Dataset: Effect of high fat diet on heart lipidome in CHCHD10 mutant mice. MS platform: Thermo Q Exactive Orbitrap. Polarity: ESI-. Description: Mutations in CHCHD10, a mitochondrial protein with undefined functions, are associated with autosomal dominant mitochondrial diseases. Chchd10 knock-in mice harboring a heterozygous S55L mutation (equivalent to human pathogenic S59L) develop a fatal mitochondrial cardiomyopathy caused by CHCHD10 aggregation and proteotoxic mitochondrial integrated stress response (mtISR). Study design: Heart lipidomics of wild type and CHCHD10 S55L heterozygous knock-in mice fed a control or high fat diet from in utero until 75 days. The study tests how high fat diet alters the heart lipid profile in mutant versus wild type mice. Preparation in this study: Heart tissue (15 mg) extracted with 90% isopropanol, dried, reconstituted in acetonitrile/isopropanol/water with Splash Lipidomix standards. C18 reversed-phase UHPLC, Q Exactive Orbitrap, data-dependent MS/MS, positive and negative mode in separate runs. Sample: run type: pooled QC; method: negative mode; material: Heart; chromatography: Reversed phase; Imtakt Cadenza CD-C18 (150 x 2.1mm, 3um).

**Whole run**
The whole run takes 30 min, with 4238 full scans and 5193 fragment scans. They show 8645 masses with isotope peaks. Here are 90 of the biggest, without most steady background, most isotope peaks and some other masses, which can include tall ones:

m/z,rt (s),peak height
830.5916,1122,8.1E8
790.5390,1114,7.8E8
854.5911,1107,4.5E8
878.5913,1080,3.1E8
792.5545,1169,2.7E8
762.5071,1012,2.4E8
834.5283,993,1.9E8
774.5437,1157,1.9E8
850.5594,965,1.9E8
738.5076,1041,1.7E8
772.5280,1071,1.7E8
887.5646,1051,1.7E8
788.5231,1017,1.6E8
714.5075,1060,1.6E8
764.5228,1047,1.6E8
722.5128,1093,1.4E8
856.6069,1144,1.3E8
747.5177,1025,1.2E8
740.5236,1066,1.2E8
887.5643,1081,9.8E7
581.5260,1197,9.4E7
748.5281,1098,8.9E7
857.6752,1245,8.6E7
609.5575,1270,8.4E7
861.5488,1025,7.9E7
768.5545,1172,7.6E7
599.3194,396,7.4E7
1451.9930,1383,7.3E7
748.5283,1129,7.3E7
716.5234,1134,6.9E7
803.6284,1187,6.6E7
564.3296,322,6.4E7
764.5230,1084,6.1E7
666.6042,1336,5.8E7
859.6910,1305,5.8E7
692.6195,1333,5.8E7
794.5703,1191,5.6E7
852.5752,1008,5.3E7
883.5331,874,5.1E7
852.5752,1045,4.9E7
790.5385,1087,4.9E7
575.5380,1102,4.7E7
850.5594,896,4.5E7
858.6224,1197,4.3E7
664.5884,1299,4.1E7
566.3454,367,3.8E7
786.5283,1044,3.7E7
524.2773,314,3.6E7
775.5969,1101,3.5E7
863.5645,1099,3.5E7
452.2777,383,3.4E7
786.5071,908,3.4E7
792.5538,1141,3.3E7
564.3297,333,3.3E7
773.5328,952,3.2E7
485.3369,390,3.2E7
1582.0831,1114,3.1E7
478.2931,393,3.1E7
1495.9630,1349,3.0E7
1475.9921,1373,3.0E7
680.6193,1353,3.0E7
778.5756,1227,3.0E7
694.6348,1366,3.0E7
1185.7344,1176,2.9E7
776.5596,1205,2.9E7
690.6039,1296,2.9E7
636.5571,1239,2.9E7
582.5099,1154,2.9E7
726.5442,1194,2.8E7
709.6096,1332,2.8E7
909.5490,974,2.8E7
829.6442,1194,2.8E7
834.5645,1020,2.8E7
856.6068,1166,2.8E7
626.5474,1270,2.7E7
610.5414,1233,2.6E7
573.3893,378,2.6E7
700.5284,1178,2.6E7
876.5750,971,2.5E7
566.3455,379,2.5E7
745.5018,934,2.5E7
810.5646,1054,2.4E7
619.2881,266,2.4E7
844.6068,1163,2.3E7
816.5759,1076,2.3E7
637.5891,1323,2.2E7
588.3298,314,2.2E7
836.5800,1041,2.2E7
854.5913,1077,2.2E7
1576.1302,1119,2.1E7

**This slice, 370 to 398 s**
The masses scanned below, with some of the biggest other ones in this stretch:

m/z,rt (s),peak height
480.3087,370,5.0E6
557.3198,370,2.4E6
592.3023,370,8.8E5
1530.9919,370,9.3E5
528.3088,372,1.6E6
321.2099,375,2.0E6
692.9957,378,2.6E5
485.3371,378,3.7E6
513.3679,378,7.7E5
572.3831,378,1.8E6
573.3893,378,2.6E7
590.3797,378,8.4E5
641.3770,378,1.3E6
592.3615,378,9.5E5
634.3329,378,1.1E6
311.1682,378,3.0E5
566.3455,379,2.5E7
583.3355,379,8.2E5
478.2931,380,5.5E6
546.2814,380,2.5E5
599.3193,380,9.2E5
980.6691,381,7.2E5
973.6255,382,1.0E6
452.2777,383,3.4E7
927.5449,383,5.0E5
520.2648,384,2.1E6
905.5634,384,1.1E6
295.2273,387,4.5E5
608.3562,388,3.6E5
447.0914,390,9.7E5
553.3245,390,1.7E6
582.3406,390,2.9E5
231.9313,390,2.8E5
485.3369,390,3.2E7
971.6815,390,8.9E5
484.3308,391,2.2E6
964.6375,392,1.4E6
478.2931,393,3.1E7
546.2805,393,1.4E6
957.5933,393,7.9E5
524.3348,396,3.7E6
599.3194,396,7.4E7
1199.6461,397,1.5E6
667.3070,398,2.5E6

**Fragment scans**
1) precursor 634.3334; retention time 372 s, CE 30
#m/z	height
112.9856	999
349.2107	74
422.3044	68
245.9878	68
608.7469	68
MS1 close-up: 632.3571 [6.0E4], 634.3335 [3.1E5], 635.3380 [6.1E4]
Best ion formula, uncertain: C28H54NNaO11P-. Another ion of the same compound would help confirm this.
Peak assignments:
- 112.9856: C2H2NaO4-

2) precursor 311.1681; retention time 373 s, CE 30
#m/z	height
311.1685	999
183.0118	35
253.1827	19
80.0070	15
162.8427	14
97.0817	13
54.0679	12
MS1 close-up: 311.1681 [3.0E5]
Best ion formula, uncertain: C17H27O3S-.

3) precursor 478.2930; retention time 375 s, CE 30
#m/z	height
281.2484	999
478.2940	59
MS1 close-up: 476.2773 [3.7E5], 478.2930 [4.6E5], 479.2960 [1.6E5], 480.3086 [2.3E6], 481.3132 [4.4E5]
Probably LPE 18:1, C23H46NO7P, as [M-H]-.
Peak assignments:
- 478.2940: C23H45NO7P- (precursor)
- 281.2484: C18H33O2-

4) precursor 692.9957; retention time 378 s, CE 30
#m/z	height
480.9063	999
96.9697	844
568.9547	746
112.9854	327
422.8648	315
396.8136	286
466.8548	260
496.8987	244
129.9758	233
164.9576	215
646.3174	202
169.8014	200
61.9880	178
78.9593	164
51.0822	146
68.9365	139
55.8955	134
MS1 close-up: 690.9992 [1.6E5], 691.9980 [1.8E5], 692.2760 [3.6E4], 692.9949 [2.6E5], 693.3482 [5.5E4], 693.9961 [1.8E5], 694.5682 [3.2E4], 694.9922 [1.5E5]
Likely inorganic or metal-containing ion.

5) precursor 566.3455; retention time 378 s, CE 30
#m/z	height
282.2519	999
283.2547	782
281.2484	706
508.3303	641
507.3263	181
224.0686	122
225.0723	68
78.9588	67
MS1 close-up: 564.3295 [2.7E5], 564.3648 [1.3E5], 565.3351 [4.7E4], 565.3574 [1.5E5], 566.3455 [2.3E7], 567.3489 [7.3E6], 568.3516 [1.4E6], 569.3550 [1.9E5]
The ion is C27H53NO9P-. Much of the strong signal is not assigned to this ion.

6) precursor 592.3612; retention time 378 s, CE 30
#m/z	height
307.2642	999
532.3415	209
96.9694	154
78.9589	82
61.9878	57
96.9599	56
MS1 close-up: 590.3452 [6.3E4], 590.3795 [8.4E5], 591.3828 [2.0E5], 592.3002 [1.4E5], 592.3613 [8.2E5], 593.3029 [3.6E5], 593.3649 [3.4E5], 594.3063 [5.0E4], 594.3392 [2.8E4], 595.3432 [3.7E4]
Fragments are those of a lysophosphatidylcholine. Mass fits LPC 20:2, C28H54NO7P, as [M+HCOO]-.
Peak assignments:
- 532.3415: C27H51NO7P- (C2H4O2 lost)
- 307.2642: C20H35O2-
- 96.9694: H2O4P-
- 78.9589: O3P-

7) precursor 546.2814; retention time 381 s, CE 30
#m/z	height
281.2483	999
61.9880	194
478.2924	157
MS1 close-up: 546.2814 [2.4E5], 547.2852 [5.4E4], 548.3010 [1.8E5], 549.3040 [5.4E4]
Elutes with scan 3, and the two masses fit one molecule, C23H46NO7P, as [M-H]- there and [M-H+HCOONa]- here. That would make the ion C24H46NNaO9P-.
Peak assignments:
- 281.2483: C18H33O2-

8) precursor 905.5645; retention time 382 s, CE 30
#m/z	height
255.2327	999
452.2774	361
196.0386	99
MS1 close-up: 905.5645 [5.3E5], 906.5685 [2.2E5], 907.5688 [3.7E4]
The ion is C42H87N2O14P2-. Class: Glycerophospholipids.
Peak assignments:
- 452.2774: C21H43NO7P-
- 255.2327: C16H31O2-
- 196.0386: C5H11NO5P-

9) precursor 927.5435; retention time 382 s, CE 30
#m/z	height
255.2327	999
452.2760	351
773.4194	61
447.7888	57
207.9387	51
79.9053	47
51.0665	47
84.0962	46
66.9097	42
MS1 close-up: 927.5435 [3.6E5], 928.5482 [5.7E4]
The ion is C42H86N2NaO14P2-. Another ion of the same compound would help confirm this.
Peak assignments:
- 452.2760: C19H44NNaO7P-
- 255.2327: C16H31O2-

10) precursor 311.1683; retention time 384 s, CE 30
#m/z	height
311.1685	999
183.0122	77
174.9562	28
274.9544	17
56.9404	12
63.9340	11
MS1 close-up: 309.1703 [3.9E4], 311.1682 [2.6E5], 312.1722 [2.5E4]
[M-H]- of C17H28O3S; probably C11-LAS, CCCCCCC(CCCC)c1ccc(S(=O)(=O)O)cc1 or a near isomer.
Chance of each structure for C17H28O3S [M-H]-:
- C11-LAS, CCCCCCC(CCCC)c1ccc(S(=O)(=O)O)cc1 (35%)
- 4-undecan-3-ylbenzenesulfonic acid, CCCCCCCCC(CC)c1ccc(S(=O)(=O)O)cc1 (11%)
- 4-undecylbenzenesulfonic acid, CCCCCCCCCCCc1ccc(S(=O)(=O)O)cc1 (4%)
- not listed (50%)
Peak assignments:
- 311.1685: C17H27O3S- (precursor)
- 183.0122: C8H7O3S-

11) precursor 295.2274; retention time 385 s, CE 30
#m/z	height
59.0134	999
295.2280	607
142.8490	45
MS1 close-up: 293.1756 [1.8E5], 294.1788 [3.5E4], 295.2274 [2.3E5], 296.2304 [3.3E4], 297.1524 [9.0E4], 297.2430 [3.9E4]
The ion is C18H31O3-.
Peak assignments:
- 295.2280: C18H31O3- (precursor)
- 59.0134: C2H3O2-

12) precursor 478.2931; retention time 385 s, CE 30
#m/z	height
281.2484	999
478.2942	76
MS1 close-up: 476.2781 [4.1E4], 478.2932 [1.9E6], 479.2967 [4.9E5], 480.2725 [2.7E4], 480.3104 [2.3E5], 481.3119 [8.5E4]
Tentatively the lipid LPE 18:1 (C23H46NO7P, [M-H]-).
Peak assignments:
- 478.2942: C23H45NO7P- (precursor)
- 281.2484: C18H33O2-

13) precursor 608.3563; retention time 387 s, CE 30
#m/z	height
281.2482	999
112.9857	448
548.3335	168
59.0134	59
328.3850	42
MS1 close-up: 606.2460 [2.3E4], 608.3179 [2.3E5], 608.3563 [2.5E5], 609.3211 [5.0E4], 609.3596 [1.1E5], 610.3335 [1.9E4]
Probably PC 20:1, C28H54NO8P, as [M+HCOO]-.
Peak assignments:
- 281.2482: C18H33O2-
- 59.0134: C2H3O2-

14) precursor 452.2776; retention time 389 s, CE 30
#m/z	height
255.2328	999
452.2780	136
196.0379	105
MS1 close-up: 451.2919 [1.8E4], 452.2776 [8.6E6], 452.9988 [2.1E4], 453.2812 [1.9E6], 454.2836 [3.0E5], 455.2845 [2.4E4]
lysophosphatidylethanolamine; LPE 16:0; C21H44NO7P; [M-H]-.
Peak assignments:
- 452.2780: C21H43NO7P- (precursor)
- 255.2328: C16H31O2-
- 196.0379: C5H11NO5P-

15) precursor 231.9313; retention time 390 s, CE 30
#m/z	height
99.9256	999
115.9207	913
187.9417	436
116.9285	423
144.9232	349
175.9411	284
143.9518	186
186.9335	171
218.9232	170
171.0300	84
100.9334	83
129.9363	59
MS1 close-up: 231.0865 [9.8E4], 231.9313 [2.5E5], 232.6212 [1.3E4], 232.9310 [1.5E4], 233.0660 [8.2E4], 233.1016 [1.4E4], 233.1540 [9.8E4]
Likely inorganic or metal-containing ion.

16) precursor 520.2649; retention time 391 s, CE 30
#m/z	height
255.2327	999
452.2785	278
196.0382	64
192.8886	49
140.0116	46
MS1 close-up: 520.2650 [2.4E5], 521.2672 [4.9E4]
Elutes with scan 14, and together they fit one molecule, C21H44NO7P, as [M-H]- there and [M-H+HCOONa]- here. Tentatively the lipid LPE 16:0 (C21H44NO7P, [M-H+HCOONa]-). Another ion of the same compound would help confirm this.
Peak assignments:
- 452.2785: C21H43NO7P- (CHNaO2 lost)
- 255.2327: C16H31O2-

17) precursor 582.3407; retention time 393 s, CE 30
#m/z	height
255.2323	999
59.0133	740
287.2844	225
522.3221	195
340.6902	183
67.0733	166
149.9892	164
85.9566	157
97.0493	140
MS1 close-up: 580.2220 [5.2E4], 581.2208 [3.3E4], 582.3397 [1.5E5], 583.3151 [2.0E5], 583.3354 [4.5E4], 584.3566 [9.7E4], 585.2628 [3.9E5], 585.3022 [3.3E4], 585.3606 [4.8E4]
Probably PC 18:0, C26H52NO8P, as [M+HCOO]-.
Peak assignments:
- 255.2323: C16H31O2-
- 59.0133: C2H3O2-

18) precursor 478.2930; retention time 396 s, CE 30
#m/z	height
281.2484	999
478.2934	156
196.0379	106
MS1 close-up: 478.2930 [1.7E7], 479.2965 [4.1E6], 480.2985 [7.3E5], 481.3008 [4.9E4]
LPE 18:1, C23H46NO7P, [M-H]-; lysophosphatidylethanolamine by its class-specific fragments.
Peak assignments:
- 478.2934: C23H45NO7P- (precursor)
- 281.2484: C18H33O2-
- 196.0379: C5H11NO5P-

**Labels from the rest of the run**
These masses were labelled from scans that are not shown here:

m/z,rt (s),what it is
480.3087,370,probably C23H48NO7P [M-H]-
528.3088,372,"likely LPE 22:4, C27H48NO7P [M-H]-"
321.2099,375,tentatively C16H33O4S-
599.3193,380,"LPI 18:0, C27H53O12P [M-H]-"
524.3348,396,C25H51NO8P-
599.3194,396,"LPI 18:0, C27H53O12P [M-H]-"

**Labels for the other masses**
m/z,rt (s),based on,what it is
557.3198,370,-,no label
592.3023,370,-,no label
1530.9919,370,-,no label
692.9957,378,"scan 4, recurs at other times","probably an inorganic or metal-containing ion (perhaps background, or a peak's tail)"
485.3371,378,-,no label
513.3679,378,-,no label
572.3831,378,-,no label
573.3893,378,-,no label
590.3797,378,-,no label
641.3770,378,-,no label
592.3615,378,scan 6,"LPC 20:2, C28H54NO7P [M+HCOO]-"
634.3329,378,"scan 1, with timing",probably [M+HCOO+HCOONa]- of the molecule that gives 566.3455 (C26H52NO7P)
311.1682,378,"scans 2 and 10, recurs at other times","likely C11-LAS or an isomer, C17H28O3S [M-H]-, usually a lab contaminant (perhaps background, or a peak's tail)"
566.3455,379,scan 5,"probably C27H53NO9P- (the spectrum may be mixed), which with 583.3355 and 634.3329 fits [M+HCOO]- of C26H52NO7P"
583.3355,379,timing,probably [M+NO3]- of the molecule that gives 566.3455 (C26H52NO7P)
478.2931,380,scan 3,"likely LPE 18:1, C23H46NO7P [M-H]-"
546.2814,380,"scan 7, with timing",probably [M-H+HCOONa]- of the molecule that gives 478.2931 (likely LPE 18:1)
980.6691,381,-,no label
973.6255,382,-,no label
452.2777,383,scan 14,"LPE 16:0, C21H44NO7P [M-H]-"
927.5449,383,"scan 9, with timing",probably [2M+Na-2H]- of the molecule that gives 452.2777 (LPE 16:0)
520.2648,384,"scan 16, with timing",probably [M-H+HCOONa]- of the molecule that gives 452.2777 (LPE 16:0)
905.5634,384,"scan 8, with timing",probably [2M-H]- of the molecule that gives 452.2777 (LPE 16:0)
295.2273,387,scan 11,C18H31O3-
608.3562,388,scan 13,"likely PC 20:1, C28H54NO8P [M+HCOO]-"
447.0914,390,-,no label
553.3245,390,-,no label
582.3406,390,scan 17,"likely PC 18:0, C26H52NO8P [M+HCOO]-"
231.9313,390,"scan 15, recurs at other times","probably an inorganic or metal-containing ion (perhaps background, or a peak's tail)"
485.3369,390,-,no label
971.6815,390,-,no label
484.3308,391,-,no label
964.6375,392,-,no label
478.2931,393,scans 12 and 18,"LPE 18:1, C23H46NO7P [M-H]-"
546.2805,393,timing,probably [M-H+HCOONa]- of the molecule that gives 478.2931 (LPE 18:1)
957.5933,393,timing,probably [2M-H]- of the molecule that gives 478.2931 (LPE 18:1)
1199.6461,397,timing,probably [2M-H]- of the molecule that gives 599.3194 (LPI 18:0)
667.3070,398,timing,probably [M-H+HCOONa]- of the molecule that gives 599.3194 (LPI 18:0)

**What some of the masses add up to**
- At 379 s, 3 masses probably come from one molecule, C26H52NO7P: 566.3455 [M+HCOO]-, 583.3355 [M+NO3]- and 634.3329 [M+HCOO+HCOONa]-.
- At 380 s, 2 masses probably come from one molecule, likely LPE 18:1 (C23H46NO7P): 478.2931 [M-H]- and 546.2814 [M-H+HCOONa]-.
- At 383 s, 4 masses probably come from one molecule, LPE 16:0 (C21H44NO7P): 452.2777 [M-H]-, 520.2648 [M-H+HCOONa]-, 905.5634 [2M-H]- and 927.5449 [2M+Na-2H]-.
- At 393 s, 3 masses probably come from one molecule, LPE 18:1 (C23H46NO7P): 478.2931 [M-H]-, 546.2805 [M-H+HCOONa]- and 957.5933 [2M-H]-.
- At 396 s, 3 masses probably come from one molecule, LPI 18:0 (C27H53O12P): 599.3194 [M-H]-, 667.3070 [M-H+HCOONa]- and 1199.6461 [2M-H]-.